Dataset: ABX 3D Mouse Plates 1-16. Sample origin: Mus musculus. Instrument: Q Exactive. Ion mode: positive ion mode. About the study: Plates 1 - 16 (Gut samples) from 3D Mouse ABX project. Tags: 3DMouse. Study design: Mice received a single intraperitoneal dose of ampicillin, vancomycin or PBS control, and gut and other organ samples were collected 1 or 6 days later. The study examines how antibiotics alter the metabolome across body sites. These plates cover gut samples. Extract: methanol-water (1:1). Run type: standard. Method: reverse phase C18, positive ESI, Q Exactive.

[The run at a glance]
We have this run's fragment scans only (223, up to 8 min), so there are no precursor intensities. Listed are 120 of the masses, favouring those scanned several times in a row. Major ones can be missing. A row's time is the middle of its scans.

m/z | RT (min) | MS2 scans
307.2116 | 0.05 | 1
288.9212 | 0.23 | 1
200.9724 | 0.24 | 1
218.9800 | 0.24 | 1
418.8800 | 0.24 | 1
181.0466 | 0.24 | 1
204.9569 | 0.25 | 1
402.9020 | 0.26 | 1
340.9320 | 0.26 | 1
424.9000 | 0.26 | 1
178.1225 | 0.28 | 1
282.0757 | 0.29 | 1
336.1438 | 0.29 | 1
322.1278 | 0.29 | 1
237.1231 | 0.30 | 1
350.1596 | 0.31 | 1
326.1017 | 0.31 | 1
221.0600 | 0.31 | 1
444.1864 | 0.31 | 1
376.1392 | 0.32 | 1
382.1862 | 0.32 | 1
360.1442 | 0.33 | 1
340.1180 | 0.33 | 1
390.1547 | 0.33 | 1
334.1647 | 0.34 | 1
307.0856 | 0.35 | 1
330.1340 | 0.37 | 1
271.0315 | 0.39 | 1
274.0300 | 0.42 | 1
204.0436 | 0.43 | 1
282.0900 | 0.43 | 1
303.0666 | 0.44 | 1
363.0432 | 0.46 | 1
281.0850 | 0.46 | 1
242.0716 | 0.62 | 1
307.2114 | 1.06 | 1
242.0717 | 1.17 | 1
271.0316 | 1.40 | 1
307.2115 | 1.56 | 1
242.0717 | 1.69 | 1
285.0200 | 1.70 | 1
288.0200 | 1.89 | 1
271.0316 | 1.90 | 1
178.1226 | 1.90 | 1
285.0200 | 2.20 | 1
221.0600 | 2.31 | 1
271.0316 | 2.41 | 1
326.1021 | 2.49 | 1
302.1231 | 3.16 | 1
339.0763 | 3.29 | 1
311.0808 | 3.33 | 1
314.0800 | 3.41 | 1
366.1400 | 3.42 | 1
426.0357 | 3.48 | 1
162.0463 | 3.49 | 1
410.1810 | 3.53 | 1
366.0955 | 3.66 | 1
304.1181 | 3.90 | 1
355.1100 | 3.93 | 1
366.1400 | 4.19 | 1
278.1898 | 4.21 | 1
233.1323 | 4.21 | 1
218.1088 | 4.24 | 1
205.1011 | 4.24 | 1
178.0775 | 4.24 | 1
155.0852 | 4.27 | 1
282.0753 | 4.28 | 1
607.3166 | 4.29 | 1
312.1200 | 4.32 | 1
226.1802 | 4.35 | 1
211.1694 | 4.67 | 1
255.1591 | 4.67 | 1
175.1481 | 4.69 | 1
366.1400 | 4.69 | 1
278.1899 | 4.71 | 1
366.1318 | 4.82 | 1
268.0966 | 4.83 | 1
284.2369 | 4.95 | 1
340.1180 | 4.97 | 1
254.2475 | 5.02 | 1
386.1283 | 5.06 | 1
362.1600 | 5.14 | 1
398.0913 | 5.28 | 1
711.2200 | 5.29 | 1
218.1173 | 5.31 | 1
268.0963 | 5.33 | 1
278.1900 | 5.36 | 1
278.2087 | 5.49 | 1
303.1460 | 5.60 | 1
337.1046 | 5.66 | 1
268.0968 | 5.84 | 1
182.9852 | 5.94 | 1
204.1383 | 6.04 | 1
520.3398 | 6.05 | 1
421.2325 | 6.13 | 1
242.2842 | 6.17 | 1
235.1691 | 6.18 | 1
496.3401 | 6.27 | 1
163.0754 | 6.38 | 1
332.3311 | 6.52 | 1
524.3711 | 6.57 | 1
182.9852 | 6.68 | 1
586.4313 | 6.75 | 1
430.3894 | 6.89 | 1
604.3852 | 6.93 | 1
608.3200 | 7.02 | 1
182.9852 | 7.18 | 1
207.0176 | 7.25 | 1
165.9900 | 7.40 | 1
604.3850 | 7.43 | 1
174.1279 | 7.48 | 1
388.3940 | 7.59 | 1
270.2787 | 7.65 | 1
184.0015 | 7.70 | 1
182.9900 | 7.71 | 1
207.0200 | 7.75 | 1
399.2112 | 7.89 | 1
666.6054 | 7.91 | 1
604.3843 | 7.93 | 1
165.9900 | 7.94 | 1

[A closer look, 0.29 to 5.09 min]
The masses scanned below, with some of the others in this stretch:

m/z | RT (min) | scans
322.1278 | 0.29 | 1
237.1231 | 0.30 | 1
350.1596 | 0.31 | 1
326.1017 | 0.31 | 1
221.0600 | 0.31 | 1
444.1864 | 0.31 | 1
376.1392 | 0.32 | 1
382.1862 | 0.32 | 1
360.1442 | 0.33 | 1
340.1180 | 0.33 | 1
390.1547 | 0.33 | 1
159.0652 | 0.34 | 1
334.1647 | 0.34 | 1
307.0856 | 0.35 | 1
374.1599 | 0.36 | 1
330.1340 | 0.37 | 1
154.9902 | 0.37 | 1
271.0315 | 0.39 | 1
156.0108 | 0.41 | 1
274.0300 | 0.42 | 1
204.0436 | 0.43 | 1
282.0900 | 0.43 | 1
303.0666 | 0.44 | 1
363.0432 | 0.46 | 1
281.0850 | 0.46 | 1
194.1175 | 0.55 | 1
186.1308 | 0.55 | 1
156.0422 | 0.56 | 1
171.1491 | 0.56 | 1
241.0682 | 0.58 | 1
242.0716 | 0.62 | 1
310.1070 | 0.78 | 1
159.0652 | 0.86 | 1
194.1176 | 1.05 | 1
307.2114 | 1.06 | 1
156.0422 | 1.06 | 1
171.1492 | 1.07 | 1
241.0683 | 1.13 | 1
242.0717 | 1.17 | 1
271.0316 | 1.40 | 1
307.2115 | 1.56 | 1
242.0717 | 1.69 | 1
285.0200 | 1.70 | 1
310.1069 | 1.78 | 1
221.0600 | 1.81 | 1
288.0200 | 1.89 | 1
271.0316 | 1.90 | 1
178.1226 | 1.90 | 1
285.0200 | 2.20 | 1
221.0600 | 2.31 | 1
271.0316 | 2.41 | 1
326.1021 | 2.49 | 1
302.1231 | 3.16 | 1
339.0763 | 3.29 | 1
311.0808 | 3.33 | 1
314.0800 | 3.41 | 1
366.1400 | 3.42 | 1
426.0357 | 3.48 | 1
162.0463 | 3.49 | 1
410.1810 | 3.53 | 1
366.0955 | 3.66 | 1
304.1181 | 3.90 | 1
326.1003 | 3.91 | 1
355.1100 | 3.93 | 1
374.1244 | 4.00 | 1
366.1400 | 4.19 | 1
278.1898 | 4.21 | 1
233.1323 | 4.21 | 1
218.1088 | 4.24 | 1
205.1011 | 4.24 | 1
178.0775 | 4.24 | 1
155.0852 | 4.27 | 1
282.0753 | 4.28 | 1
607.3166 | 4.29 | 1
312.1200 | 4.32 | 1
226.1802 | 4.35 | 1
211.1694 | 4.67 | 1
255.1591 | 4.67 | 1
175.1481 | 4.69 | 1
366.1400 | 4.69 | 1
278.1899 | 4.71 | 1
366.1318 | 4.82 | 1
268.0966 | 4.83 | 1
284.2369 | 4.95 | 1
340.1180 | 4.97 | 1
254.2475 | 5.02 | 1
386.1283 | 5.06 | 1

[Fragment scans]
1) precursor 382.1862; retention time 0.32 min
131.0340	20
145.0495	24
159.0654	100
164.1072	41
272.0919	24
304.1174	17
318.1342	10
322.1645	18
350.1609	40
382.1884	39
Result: Precursor loses CH4O to 350.1609, C2H4O2 to 322.1645. Ranked ion formulas (unconfirmed): C19H28NO7+ 0.73. If C19H28NO7+: assigned product ions: 350.1609 C18H24NO6+, 322.1645 C17H24NO5+, 318.1342 C17H20NO5+, 304.1174 C16H18NO5+, 164.1072 C10H14NO+, 159.0654 C7H11O4+, 145.0495 C6H9O4+, 131.0340 C5H7O4+. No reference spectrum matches.

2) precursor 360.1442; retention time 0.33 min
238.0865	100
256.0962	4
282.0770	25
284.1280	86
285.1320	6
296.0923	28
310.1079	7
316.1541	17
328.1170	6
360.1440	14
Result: Likely formula C19H21NO6 ([M+H]+, ion C19H22NO6+). Estimated probability 0.96.
Annotated peaks: 360.1440 precursor | 328.1170 C18H18NO5+ | 316.1541 C18H22NO4+ | 310.1079 C18H16NO4+ | 296.0923 C17H14NO4+ | 284.1280 C17H18NO3+ | 282.0770 C16H12NO4+ | 256.0962 C15H14NO3+ | 238.0865 C15H12NO2+

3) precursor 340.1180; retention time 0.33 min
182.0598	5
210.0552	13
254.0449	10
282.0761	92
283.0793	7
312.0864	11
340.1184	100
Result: Tentative composition C19H18NO5+. Estimated probability 0.73.
Annotated peaks: 340.1184 precursor | 312.0864 C17H14NO5+ | 282.0761 C16H12NO4+ | 254.0449 C14H8NO4+ | 210.0552 C13H8NO2+ | 182.0598 C12H8NO+

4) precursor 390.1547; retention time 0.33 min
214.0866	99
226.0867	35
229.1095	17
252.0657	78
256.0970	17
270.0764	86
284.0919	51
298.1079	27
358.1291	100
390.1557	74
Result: Likely formula C20H23NO7 ([M+H]+, ion C20H24NO7+). Estimated probability 0.72.
Annotated peaks: 390.1557 precursor | 358.1291 C19H20NO6+ | 298.1079 C17H16NO4+ | 284.0919 C16H14NO4+ | 270.0764 C15H12NO4+ | 256.0970 C15H14NO3+ | 229.1095 C14H15NO2+• | 226.0867 C14H12NO2+ | 214.0866 C13H12NO2+

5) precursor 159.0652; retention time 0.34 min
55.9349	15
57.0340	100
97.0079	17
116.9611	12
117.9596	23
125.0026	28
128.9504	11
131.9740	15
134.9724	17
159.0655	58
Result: Tentative composition C7H11O4+. The call may need more than this one scan.

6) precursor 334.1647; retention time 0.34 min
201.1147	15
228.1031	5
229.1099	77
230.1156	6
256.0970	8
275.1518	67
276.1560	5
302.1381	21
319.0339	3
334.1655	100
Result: Tentative composition C18H24NO5+. Estimated probability 0.70.
Annotated peaks: 334.1655 precursor | 302.1381 C17H20NO4+ | 275.1518 C16H21NO3+• | 256.0970 C15H14NO3+ | 229.1099 C14H15NO2+• | 201.1147 C13H15NO+•

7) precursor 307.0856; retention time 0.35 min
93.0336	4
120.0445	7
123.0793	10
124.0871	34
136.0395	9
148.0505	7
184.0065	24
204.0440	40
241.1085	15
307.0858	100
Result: [M+H]+ of C13H14N4O3S, probably Cc1cc(C)nc(NS(=O)(=O)c2ccc(NC=O)cc2)n1. Estimated probability 0.73. Likely class: Benzene and substituted derivatives.
Annotated peaks: 307.0858 precursor | 241.1085 C13H13N4O+ | 204.0440 C6H10N3O3S+ | 184.0065 C7H6NO3S+ (*S(=O)(=O)c1ccc(NC=O)cc1) | 148.0505 C7H6N3O+ | 136.0395 C7H6NO2+ | 124.0871 C6H10N3+ (*Nc1nc(C)cc(C)n1) | 123.0793 C6H9N3+• | 120.0445 C7H6NO+ (*c1ccc(NC=O)cc1) | 93.0336 C6H5O+
Chance of each structure for C13H14N4O3S [M+H]+: Cc1cc(C)nc(NS(=O)(=O)c2ccc(NC=O)cc2)n1, p=73% | none of these, p=27%

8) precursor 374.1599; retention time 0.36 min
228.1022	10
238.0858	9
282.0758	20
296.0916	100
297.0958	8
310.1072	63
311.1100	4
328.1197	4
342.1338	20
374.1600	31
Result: Likely formula C20H23NO6 ([M+H]+, ion C20H24NO6+). Estimated probability 0.95.
Annotated peaks: 374.1600 precursor | 342.1338 C19H20NO5+ | 310.1072 C18H16NO4+ | 296.0916 C17H14NO4+ | 238.0858 C15H12NO2+ | 228.1022 C14H14NO2+

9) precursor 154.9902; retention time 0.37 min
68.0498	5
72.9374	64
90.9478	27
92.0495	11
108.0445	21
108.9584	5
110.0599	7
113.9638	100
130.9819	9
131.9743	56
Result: Likely inorganic or metal-containing ion. Estimated probability 0.80.

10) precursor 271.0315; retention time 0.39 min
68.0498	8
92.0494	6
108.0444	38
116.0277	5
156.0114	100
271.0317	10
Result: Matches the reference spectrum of sulfamethizole. Formula C9H10N4O2S2, ion [M+H]+, structure Cc1nnc(NS(=O)(=O)c2ccc(N)cc2)s1.
Annotated peaks: 271.0317 precursor | 156.0114 C6H6NO2S+ (*S(=O)(=O)c1ccc(N)cc1) | 116.0277 C3H6N3S+ | 108.0444 C6H6NO+ | 92.0494 C6H6N+ (*c1ccc(N)cc1)

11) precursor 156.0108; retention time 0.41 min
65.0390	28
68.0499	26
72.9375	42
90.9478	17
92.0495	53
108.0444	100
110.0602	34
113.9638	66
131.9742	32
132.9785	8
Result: Likely formula C6H5NO2S ([M+H]+, ion C6H6NO2S+). Estimated probability 0.85.
Annotated peaks: 113.9638 C3NO2S+ | 108.0444 C6H6NO+ | 92.0495 C6H6N+ | 68.0499 C4H6N+ | 65.0390 C5H5+

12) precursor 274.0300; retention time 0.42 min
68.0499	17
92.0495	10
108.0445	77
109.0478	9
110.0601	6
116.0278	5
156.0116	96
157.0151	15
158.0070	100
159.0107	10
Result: Fragments with one fitting formula: 108.0445 C6H6NO+, 92.0495 C6H6N+, 68.0499 C4H6N+. No confident formula. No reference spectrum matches.

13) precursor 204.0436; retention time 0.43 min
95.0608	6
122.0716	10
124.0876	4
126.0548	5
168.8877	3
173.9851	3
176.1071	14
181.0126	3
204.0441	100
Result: Tentative composition C6H10N3O3S+. The call may need more than this one scan. Estimated probability 0.84.
Annotated peaks: 204.0441 precursor | 126.0548 C6H8NO2+ | 124.0876 C6H10N3+ | 122.0716 C6H8N3+ | 95.0608 C5H7N2+

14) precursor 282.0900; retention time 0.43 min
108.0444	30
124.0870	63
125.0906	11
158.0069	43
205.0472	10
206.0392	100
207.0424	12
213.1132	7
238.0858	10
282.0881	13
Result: Fragments with one fitting formula: 124.0870 C6H10N3+, 108.0444 C6H6NO+. No confident formula. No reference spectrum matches.

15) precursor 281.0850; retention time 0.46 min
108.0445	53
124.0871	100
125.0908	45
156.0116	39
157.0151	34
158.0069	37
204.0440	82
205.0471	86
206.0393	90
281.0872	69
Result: Fragments with one fitting formula: 124.0871 C6H10N3+. No confident formula. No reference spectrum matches.

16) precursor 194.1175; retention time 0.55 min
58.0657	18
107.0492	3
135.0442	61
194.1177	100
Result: Tentatively (4-carboxyphenyl)methyl-trimethylazanium, C[N+](C)(C)Cc1ccc(C(=O)O)cc1 (C11H16NO2, [M]+). Estimated probability 0.58.
Annotated peaks: 194.1177 precursor | 135.0442 C8H7O2+ | 107.0492 C7H7O+ | 58.0657 C3H8N+
Chance of each structure for C11H16NO2 [M]+: (4-carboxyphenyl)methyl-trimethylazanium, C[N+](C)(C)Cc1ccc(C(=O)O)cc1, p=58% | (3-carboxyphenyl)methyl-trimethylazanium, C[N+](C)(C)Cc1cccc(C(=O)O)c1, p=6% | none of these, p=36%

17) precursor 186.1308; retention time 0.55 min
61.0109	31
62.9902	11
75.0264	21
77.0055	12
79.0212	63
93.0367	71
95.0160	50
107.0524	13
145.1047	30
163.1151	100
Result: No confident formula. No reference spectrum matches.

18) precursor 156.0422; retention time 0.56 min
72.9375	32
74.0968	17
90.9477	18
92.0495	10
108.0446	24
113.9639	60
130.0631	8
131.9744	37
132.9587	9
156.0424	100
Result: Fragments with one fitting formula: 108.0446 C6H6NO+, 92.0495 C6H6N+. No confident formula. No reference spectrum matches.

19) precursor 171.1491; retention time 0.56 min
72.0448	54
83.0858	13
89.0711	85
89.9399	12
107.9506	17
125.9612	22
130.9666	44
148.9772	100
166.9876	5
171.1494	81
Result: Tentative composition C9H19N2O+.

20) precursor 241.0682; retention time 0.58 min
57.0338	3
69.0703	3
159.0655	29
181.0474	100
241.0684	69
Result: triacetin, CC(=O)OCC(COC(C)=O)OC(C)=O or a close isomer (C9H14O6, [M+Na]+). Estimated probability 0.96.
Annotated peaks: 241.0684 precursor | 181.0474 C7H10NaO4+ | 159.0655 C7H11O4+
Chance of each structure for C9H14O6 [M+Na]+: triacetin, CC(=O)OCC(COC(C)=O)OC(C)=O, p=47% | none of these, p=53%

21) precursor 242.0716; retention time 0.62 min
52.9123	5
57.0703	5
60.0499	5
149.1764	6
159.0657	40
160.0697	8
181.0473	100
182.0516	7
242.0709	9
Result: [M+Na]+ of C9H14O6, probably triacetin, CC(=O)OCC(COC(C)=O)OC(C)=O. Estimated probability 0.87. Likely class: Glycerolipids. What was isolated is the M+1 isotope of that ion.

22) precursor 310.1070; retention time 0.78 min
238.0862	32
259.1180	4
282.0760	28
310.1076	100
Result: Likely formula C18H15NO4 ([M+H]+, ion C18H16NO4+). Estimated probability 0.90.
Annotated peaks: 310.1076 precursor | 282.0760 C16H12NO4+ | 238.0862 C15H12NO2+
Chance of each structure for C18H15NO4 [M+H]+: ethyl 4-(1,3-dioxo-4H-isoquinolin-2-yl)benzoate, CCOC(=O)c1ccc(N2C(=O)Cc3ccccc3C2=O)cc1, p=44% | ethyl 2-(4-hydroxyphenyl)-4-oxoquinoline-1-carboxylate, CCOC(=O)n1c(-c2ccc(O)cc2)cc(=O)c2ccccc21, p=5% | none of these, p=51%

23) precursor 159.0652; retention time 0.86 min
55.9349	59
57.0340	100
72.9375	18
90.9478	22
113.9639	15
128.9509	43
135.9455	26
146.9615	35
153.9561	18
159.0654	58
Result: Tentative composition C7H11O4+. Much of the strong signal is not assigned to this ion.

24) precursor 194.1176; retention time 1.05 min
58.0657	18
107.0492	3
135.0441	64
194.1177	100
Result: Tentatively (4-carboxyphenyl)methyl-trimethylazanium, C[N+](C)(C)Cc1ccc(C(=O)O)cc1 (C11H16NO2, [M]+). Estimated probability 0.58.
Annotated peaks: 194.1177 precursor | 135.0441 C8H7O2+ | 58.0657 C3H8N+
Chance of each structure for C11H16NO2 [M]+: (4-carboxyphenyl)methyl-trimethylazanium, C[N+](C)(C)Cc1ccc(C(=O)O)cc1, p=58% | (3-carboxyphenyl)methyl-trimethylazanium, C[N+](C)(C)Cc1cccc(C(=O)O)c1, p=6% | none of these, p=36%

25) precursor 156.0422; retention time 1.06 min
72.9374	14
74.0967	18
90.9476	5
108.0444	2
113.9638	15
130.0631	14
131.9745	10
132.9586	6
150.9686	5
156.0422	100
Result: Fragments with one fitting formula: 108.0444 C6H6NO+. No confident formula. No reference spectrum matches.

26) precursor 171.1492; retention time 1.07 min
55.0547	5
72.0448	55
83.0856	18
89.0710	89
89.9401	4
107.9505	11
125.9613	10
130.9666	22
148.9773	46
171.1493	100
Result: Tentatively 3-Cyclohexyl-1,1-dimethylurea, CN(C)C(=O)NC1CCCCC1 (C9H18N2O, [M+H]+). Estimated probability 0.59.
Annotated peaks: 171.1493 precursor | 89.0710 C3H9N2O+ | 83.0856 C6H11+ | 72.0448 C3H6NO+ | 55.0547 C4H7+
Chance of each structure for C9H18N2O [M+H]+: 3-Cyclohexyl-1,1-dimethylurea, CN(C)C(=O)NC1CCCCC1, p=59% | none of these, p=41%

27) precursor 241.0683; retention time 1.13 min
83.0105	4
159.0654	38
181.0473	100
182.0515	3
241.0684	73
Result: triacetin, CC(=O)OCC(COC(C)=O)OC(C)=O or a close isomer (C9H14O6, [M+Na]+). Estimated probability 0.96. Likely class: Glycerolipids.
Annotated peaks: 241.0684 precursor | 181.0473 C7H10NaO4+ | 159.0654 C7H11O4+
Chance of each structure for C9H14O6 [M+Na]+: triacetin, CC(=O)OCC(COC(C)=O)OC(C)=O, p=45% | none of these, p=55%

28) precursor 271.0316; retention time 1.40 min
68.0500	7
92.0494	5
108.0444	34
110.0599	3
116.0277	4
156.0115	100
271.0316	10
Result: Level 2: sulfamethizole | C9H10N4O2S2 | [M+H]+ | Cc1nnc(NS(=O)(=O)c2ccc(N)cc2)s1.
Annotated peaks: 271.0316 precursor | 156.0115 C6H6NO2S+ (*S(=O)(=O)c1ccc(N)cc1) | 116.0277 C3H6N3S+ | 110.0599 C6H8NO+ | 108.0444 C6H6NO+ | 92.0494 C6H6N+ (*c1ccc(N)cc1)

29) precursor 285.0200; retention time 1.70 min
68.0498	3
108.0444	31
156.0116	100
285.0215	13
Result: Sulfachloropyridazine, Nc1ccc(S(=O)(=O)Nc2ccc(Cl)nn2)cc1 or a close isomer (C10H9ClN4O2S, [M+H]+). Estimated probability 0.93. Likely class: Benzene and substituted derivatives.
Annotated peaks: 285.0215 precursor | 156.0116 C6H6NO2S+ | 108.0444 C6H6NO+
Chance of each structure for C10H9ClN4O2S [M+H]+: Sulfachloropyridazine, Nc1ccc(S(=O)(=O)Nc2ccc(Cl)nn2)cc1, p=45% | Sulfaclozine, Nc1ccc(S(=O)(=O)Nc2cncc(Cl)n2)cc1, p=4% | none of these, p=51%

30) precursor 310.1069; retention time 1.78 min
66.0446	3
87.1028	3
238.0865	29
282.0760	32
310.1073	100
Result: Likely formula C18H15NO4 ([M+H]+, ion C18H16NO4+). Estimated probability 0.88.
Annotated peaks: 310.1073 precursor | 282.0760 C16H12NO4+ | 238.0865 C15H12NO2+
Chance of each structure for C18H15NO4 [M+H]+: ethyl 4-(1,3-dioxo-4H-isoquinolin-2-yl)benzoate, CCOC(=O)c1ccc(N2C(=O)Cc3ccccc3C2=O)cc1, p=43% | ethyl 2-(4-hydroxyphenyl)-4-oxoquinoline-1-carboxylate, CCOC(=O)n1c(-c2ccc(O)cc2)cc(=O)c2ccccc21, p=14% | none of these, p=43%

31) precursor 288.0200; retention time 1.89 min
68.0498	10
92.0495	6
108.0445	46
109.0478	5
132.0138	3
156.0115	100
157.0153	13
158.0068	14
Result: Tentatively Cc1onc(NS(=O)(=O)c2ccc(N)cc2)c1Cl (C10H10ClN3O3S, [M+H]+). Estimated probability 0.67.
Annotated peaks: 156.0115 C6H6NO2S+ | 108.0445 C6H6NO+ | 92.0495 C6H6N+ | 68.0498 C4H6N+
Chance of each structure for C10H10ClN3O3S [M+H]+: Cc1onc(NS(=O)(=O)c2ccc(N)cc2)c1Cl, p=67% | none of these, p=33%

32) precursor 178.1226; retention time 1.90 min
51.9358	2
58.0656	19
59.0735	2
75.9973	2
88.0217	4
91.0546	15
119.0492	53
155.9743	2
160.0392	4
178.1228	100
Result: Composition C11H16NO+; not identified further. Estimated probability 1.00.
Annotated peaks: 178.1228 precursor | 119.0492 C8H7O+ | 91.0546 C7H7+ | 58.0656 C3H8N+
Chance of each structure for C11H16NO [M]+: (3-formylphenyl)methyl-trimethylazanium, C[N+](C)(C)Cc1cccc(C=O)c1, p=18% | (2-formylphenyl)methyl-trimethylazanium, C[N+](C)(C)Cc1ccccc1C=O, p=18% | trimethyl(phenacyl)azanium, C[N+](C)(C)CC(=O)c1ccccc1, p=16% | (4-formylphenyl)methyl-trimethylazanium, C[N+](C)(C)Cc1ccc(C=O)cc1, p=4% | none of these, p=44%

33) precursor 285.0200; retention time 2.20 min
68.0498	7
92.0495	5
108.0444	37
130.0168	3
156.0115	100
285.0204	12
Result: [M+H]+, C10H9ClN4O2S, Clc1ccc(NS(=O)(=O)c2ccc(N)cc2)nn1, Sulfachloropyridazine [level 2] Alternative with the same formula: Sulfaclozine (Nc1ccc(S(=O)(=O)Nc2cncc(Cl)n2)cc1).
Annotated peaks: 285.0204 precursor | 156.0115 C6H6NO2S+ | 130.0168 C4H5ClN3+ | 108.0444 C6H6NO+ | 92.0495 C6H6N+ | 68.0498 C4H6N+

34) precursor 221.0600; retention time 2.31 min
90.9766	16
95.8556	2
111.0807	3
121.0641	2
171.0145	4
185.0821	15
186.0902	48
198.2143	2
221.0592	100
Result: Likely formula C10H9ClN4 ([M+H]+, ion C10H10ClN4+). Estimated probability 0.93.
Annotated peaks: 221.0592 precursor | 186.0902 C10H10N4+• | 185.0821 C10H9N4+
Chance of each structure for C10H9ClN4 [M+H]+: 4-N-(6-chloropyridazin-3-yl)benzene-1,4-diamine, Nc1ccc(Nc2ccc(Cl)nn2)cc1, p=28% | 4-N-(5-chloropyrimidin-2-yl)benzene-1,4-diamine, Nc1ccc(Nc2ncc(Cl)cn2)cc1, p=4% | Nc1ccc(Nc2nccc(Cl)n2)cc1 (in silico), p=3% | none of these, p=65%

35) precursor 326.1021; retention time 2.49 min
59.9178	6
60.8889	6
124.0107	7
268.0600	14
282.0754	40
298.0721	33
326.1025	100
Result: Composition C18H16NO5+; not identified further. Estimated probability 0.98.
Annotated peaks: 326.1025 precursor | 298.0721 C16H12NO5+ | 282.0754 C16H12NO4+ | 268.0600 C15H10NO4+

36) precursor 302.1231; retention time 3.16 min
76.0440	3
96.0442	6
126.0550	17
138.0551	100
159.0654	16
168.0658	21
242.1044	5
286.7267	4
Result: Tentative composition C13H20NO7+. Estimated probability 0.82. Likely class: Organooxygen compounds.
Annotated peaks: 168.0658 C8H10NO3+ | 159.0654 C7H11O4+ | 138.0551 C7H8NO2+ | 126.0550 C6H8NO2+ | 96.0442 C5H6NO+

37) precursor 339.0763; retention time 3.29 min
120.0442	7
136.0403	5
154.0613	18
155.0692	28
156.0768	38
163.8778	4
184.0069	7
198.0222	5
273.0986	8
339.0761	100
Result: Likely formula C13H14N4O5S ([M+H]+, ion C13H15N4O5S+). Estimated probability 0.96. Likely class: Benzene and substituted derivatives.
Annotated peaks: 339.0761 precursor | 273.0986 C13H13N4O3+ | 198.0222 C8H8NO3S+ | 184.0069 C7H6NO3S+ | 156.0768 C6H10N3O2+ | 155.0692 C6H9N3O2+• | 154.0613 C6H8N3O2+ | 136.0403 C7H6NO2+ | 120.0442 C7H6NO+
Chance of each structure for C13H14N4O5S [M+H]+: COc1cc(NS(=O)(=O)c2ccc(NC=O)cc2)nc(OC)n1, p=49% | COc1cc(OC)nc(NS(=O)(=O)c2ccc(NC=O)cc2)n1 (in silico), p=6% | none of these, p=45%

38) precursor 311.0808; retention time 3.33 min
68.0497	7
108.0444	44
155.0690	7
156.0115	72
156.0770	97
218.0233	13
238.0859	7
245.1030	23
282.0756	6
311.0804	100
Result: Putatively Sulfadimethoxine (C12H14N4O4S, [M+H]+): COc1cc(NS(=O)(=O)c2ccc(N)cc2)nc(OC)n1.
Annotated peaks: 311.0804 precursor | 245.1030 C12H13N4O2+ | 218.0233 C6H8N3O4S+ (*S(=O)(=O)Nc1cc(OC)nc(OC)n1) | 156.0770 C6H10N3O2+ (*Nc1cc(OC)nc(OC)n1) | 156.0115 C6H6NO2S+ (*S(=O)(=O)c1ccc(N)cc1) | 108.0444 C6H6NO+

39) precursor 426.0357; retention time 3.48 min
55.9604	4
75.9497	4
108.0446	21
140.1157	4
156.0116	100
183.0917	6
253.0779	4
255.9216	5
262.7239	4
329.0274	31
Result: Likely formula C15H15N5O4S3 ([M+H]+, ion C15H16N5O4S3+). Estimated probability 0.96.
Annotated peaks: 156.0116 C6H6NO2S+ | 108.0446 C6H6NO+
Chance of each structure for C15H15N5O4S3 [M+H]+: Cc1nnc(NS(=O)(=O)c2ccc(NS(=O)(=O)c3ccc(N)cc3)cc2)s1 (in silico), p=22% | none of these, p=78%

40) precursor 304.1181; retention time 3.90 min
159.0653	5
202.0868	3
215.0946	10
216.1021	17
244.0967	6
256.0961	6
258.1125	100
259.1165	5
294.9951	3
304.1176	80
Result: Likely formula C16H17NO5 ([M+H]+, ion C16H18NO5+). Estimated probability 0.89.
Annotated peaks: 304.1176 precursor | 258.1125 C15H16NO3+ | 256.0961 C15H14NO3+ | 244.0967 C14H14NO3+ | 216.1021 C13H14NO2+ | 215.0946 C13H13NO2+• | 159.0653 C7H11O4+

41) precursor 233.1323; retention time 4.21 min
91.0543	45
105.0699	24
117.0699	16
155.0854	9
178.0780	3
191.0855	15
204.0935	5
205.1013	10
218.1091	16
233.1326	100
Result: Composition C18H17+; not identified further. Estimated probability 1.00.
Annotated peaks: 233.1326 precursor | 218.1091 C17H14+• | 205.1013 C16H13+ | 204.0935 C16H12+• | 191.0855 C15H11+ | 155.0854 C12H11+ | 117.0699 C9H9+ | 105.0699 C8H9+ | 91.0543 C7H7+

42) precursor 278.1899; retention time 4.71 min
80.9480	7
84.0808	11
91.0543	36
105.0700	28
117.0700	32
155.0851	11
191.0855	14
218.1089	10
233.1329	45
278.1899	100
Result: Composition C20H24N+; not identified further. Estimated probability 1.00. Likely class: Dibenzocycloheptenes.
Annotated peaks: 278.1899 precursor | 233.1329 C18H17+ | 218.1089 C17H14+• | 191.0855 C15H11+ | 155.0851 C12H11+ | 117.0700 C9H9+ | 105.0700 C8H9+ | 91.0543 C7H7+ | 84.0808 C5H10N+

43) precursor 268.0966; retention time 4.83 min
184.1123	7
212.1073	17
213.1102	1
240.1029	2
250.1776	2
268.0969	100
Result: Composition C16H14NO3+; not identified further. Estimated probability 1.00. Likely class: Coumarins and derivatives.
Annotated peaks: 268.0969 precursor | 240.1029 C15H14NO2+ | 212.1073 C14H14NO+ | 184.1123 C13H14N+

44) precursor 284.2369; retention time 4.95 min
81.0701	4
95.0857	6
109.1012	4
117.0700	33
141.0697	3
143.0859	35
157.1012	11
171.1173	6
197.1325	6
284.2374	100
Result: Composition C20H30N+; not identified further. Estimated probability 1.00.
Annotated peaks: 284.2374 precursor | 197.1325 C15H17+ | 171.1173 C13H15+ | 157.1012 C12H13+ | 143.0859 C11H11+ | 141.0697 C11H9+ | 117.0700 C9H9+ | 109.1012 C8H13+ | 95.0857 C7H11+ | 81.0701 C6H9+

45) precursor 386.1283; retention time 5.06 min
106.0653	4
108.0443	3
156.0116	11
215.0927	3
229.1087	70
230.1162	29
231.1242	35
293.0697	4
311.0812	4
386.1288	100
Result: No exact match. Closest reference: Sulfapyrazole, Cc1cc(NS(=O)(=O)c2ccc(N)cc2)n(-c2ccccc2)n1 ([M+H]+ 329.1067), shifted by +57.0215 (+C2H3NO). Ion C18H20N5O3S+, neutral C18H19N5O3S. Treat the relationship as a lead only.
Annotated peaks: 386.1288 precursor | 293.0697 C12H13N4O3S+ | 231.1242 C12H15N4O+ | 230.1162 C12H14N4O+• | 229.1087 C12H13N4O+ | 215.0927 C11H11N4O+ | 156.0116 C6H6NO2S+ | 108.0443 C6H6NO+ | 106.0653 C7H8N+

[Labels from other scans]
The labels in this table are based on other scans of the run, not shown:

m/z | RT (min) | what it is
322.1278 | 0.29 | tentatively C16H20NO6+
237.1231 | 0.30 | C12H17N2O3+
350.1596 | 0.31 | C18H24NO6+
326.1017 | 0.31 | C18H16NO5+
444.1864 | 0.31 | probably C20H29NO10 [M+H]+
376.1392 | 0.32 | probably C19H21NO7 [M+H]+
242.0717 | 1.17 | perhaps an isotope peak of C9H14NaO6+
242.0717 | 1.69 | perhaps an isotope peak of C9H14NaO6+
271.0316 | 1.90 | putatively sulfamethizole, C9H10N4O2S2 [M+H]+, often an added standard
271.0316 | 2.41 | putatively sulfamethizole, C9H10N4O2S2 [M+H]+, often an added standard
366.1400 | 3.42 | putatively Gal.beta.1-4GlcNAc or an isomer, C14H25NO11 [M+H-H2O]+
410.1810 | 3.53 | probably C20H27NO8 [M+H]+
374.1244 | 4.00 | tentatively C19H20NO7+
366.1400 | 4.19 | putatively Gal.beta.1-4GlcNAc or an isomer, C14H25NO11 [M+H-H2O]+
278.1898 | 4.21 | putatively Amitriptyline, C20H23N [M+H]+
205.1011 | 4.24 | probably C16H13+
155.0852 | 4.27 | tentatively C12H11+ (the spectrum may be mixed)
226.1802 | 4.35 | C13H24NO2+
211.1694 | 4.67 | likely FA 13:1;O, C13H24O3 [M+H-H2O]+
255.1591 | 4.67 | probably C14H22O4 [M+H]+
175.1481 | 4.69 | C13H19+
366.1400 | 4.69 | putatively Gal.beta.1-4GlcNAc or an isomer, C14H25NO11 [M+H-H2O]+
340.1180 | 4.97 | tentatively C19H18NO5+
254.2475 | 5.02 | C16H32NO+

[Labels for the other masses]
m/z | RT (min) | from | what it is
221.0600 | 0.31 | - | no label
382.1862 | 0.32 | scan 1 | no label
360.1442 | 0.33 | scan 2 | probably C19H21NO6 [M+H]+
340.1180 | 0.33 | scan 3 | tentatively C19H18NO5+
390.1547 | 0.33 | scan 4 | probably C20H23NO7 [M+H]+
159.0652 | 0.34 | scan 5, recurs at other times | tentatively C7H11O4+ (perhaps background, or a peak's tail)
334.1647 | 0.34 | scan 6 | tentatively C18H24NO5+
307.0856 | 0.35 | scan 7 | likely Cc1cc(C)nc(NS(=O)(=O)c2ccc(NC=O)cc2)n1, C13H14N4O3S [M+H]+
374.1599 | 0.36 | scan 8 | probably C20H23NO6 [M+H]+
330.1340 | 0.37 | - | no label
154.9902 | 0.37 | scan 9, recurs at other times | probably an inorganic or metal-containing ion (perhaps background, or a peak's tail)
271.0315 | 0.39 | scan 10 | putatively sulfamethizole, C9H10N4O2S2 [M+H]+, often an added standard
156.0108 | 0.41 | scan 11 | probably C6H5NO2S [M+H]+
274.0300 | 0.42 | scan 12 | no label
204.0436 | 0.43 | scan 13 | tentatively C6H10N3O3S+
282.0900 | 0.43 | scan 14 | no label
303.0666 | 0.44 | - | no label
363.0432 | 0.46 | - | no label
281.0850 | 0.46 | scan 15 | no label
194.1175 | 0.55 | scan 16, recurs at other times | tentatively (4-carboxyphenyl)methyl-trimethylazanium, C11H16NO2 [M]+, usually a lab contaminant (perhaps background, or a peak's tail)
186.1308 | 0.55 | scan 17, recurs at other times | no label (perhaps background, or a peak's tail)
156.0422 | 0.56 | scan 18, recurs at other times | no label (perhaps background, or a peak's tail)
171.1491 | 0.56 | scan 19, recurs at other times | tentatively C9H19N2O+ (perhaps background, or a peak's tail)
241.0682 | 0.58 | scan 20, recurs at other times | triacetin or an isomer, C9H14O6 [M+Na]+ (perhaps background, or a peak's tail)
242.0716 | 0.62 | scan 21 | perhaps an isotope peak of C9H14NaO6+
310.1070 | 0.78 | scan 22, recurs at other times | probably C18H15NO4 [M+H]+ (perhaps background, or a peak's tail)
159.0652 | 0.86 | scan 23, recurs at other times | tentatively C7H11O4+ (the spectrum may be mixed) (perhaps background, or a peak's tail)
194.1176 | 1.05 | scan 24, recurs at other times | tentatively (4-carboxyphenyl)methyl-trimethylazanium, C11H16NO2 [M]+, usually a lab contaminant (perhaps background, or a peak's tail)
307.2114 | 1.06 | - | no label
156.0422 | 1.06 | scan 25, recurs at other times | no label (perhaps background, or a peak's tail)
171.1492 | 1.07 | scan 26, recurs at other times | tentatively 3-Cyclohexyl-1,1-dimethylurea, C9H18N2O [M+H]+ (perhaps background, or a peak's tail)
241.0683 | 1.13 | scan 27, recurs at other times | triacetin or an isomer, C9H14O6 [M+Na]+ (perhaps background, or a peak's tail)
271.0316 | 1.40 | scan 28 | putatively sulfamethizole, C9H10N4O2S2 [M+H]+, often an added standard
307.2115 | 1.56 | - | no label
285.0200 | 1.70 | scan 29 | Sulfachloropyridazine or an isomer, C10H9ClN4O2S [M+H]+, often an added standard
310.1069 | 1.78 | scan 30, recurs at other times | probably C18H15NO4 [M+H]+ (perhaps background, or a peak's tail)
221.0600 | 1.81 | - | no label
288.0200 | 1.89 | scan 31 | tentatively Cc1onc(NS(=O)(=O)c2ccc(N)cc2)c1Cl, C10H10ClN3O3S [M+H]+, often an added standard
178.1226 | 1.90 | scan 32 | C11H16NO+
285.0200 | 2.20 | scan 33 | putatively Sulfachloropyridazine or an isomer, C10H9ClN4O2S [M+H]+, often an added standard
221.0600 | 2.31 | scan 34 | probably C10H9ClN4 [M+H]+
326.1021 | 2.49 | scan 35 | C18H16NO5+
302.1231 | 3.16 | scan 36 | tentatively C13H20NO7+
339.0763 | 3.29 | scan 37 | probably C13H14N4O5S [M+H]+
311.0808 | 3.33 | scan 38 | putatively Sulfadimethoxine, C12H14N4O4S [M+H]+, often an added standard
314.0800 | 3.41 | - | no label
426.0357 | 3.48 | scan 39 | probably C15H15N5O4S3 [M+H]+
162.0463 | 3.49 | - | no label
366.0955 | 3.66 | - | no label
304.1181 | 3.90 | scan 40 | probably C16H17NO5 [M+H]+
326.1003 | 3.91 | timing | probably [M+Na]+ of the molecule that gives 304.1181 (C16H17NO5)
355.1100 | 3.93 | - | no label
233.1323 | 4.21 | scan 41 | C18H17+
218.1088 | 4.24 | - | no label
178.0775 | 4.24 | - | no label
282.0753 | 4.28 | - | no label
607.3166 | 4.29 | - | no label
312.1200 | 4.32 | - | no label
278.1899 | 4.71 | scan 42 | C20H24N+
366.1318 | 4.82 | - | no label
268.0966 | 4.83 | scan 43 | C16H14NO3+
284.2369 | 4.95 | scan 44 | C20H30N+
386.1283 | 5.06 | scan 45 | probably C18H19N5O3S [M+H]+

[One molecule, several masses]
- At 3.90 min, 2 masses probably come from one molecule, C16H17NO5: 304.1181 [M+H]+ and 326.1003 [M+Na]+.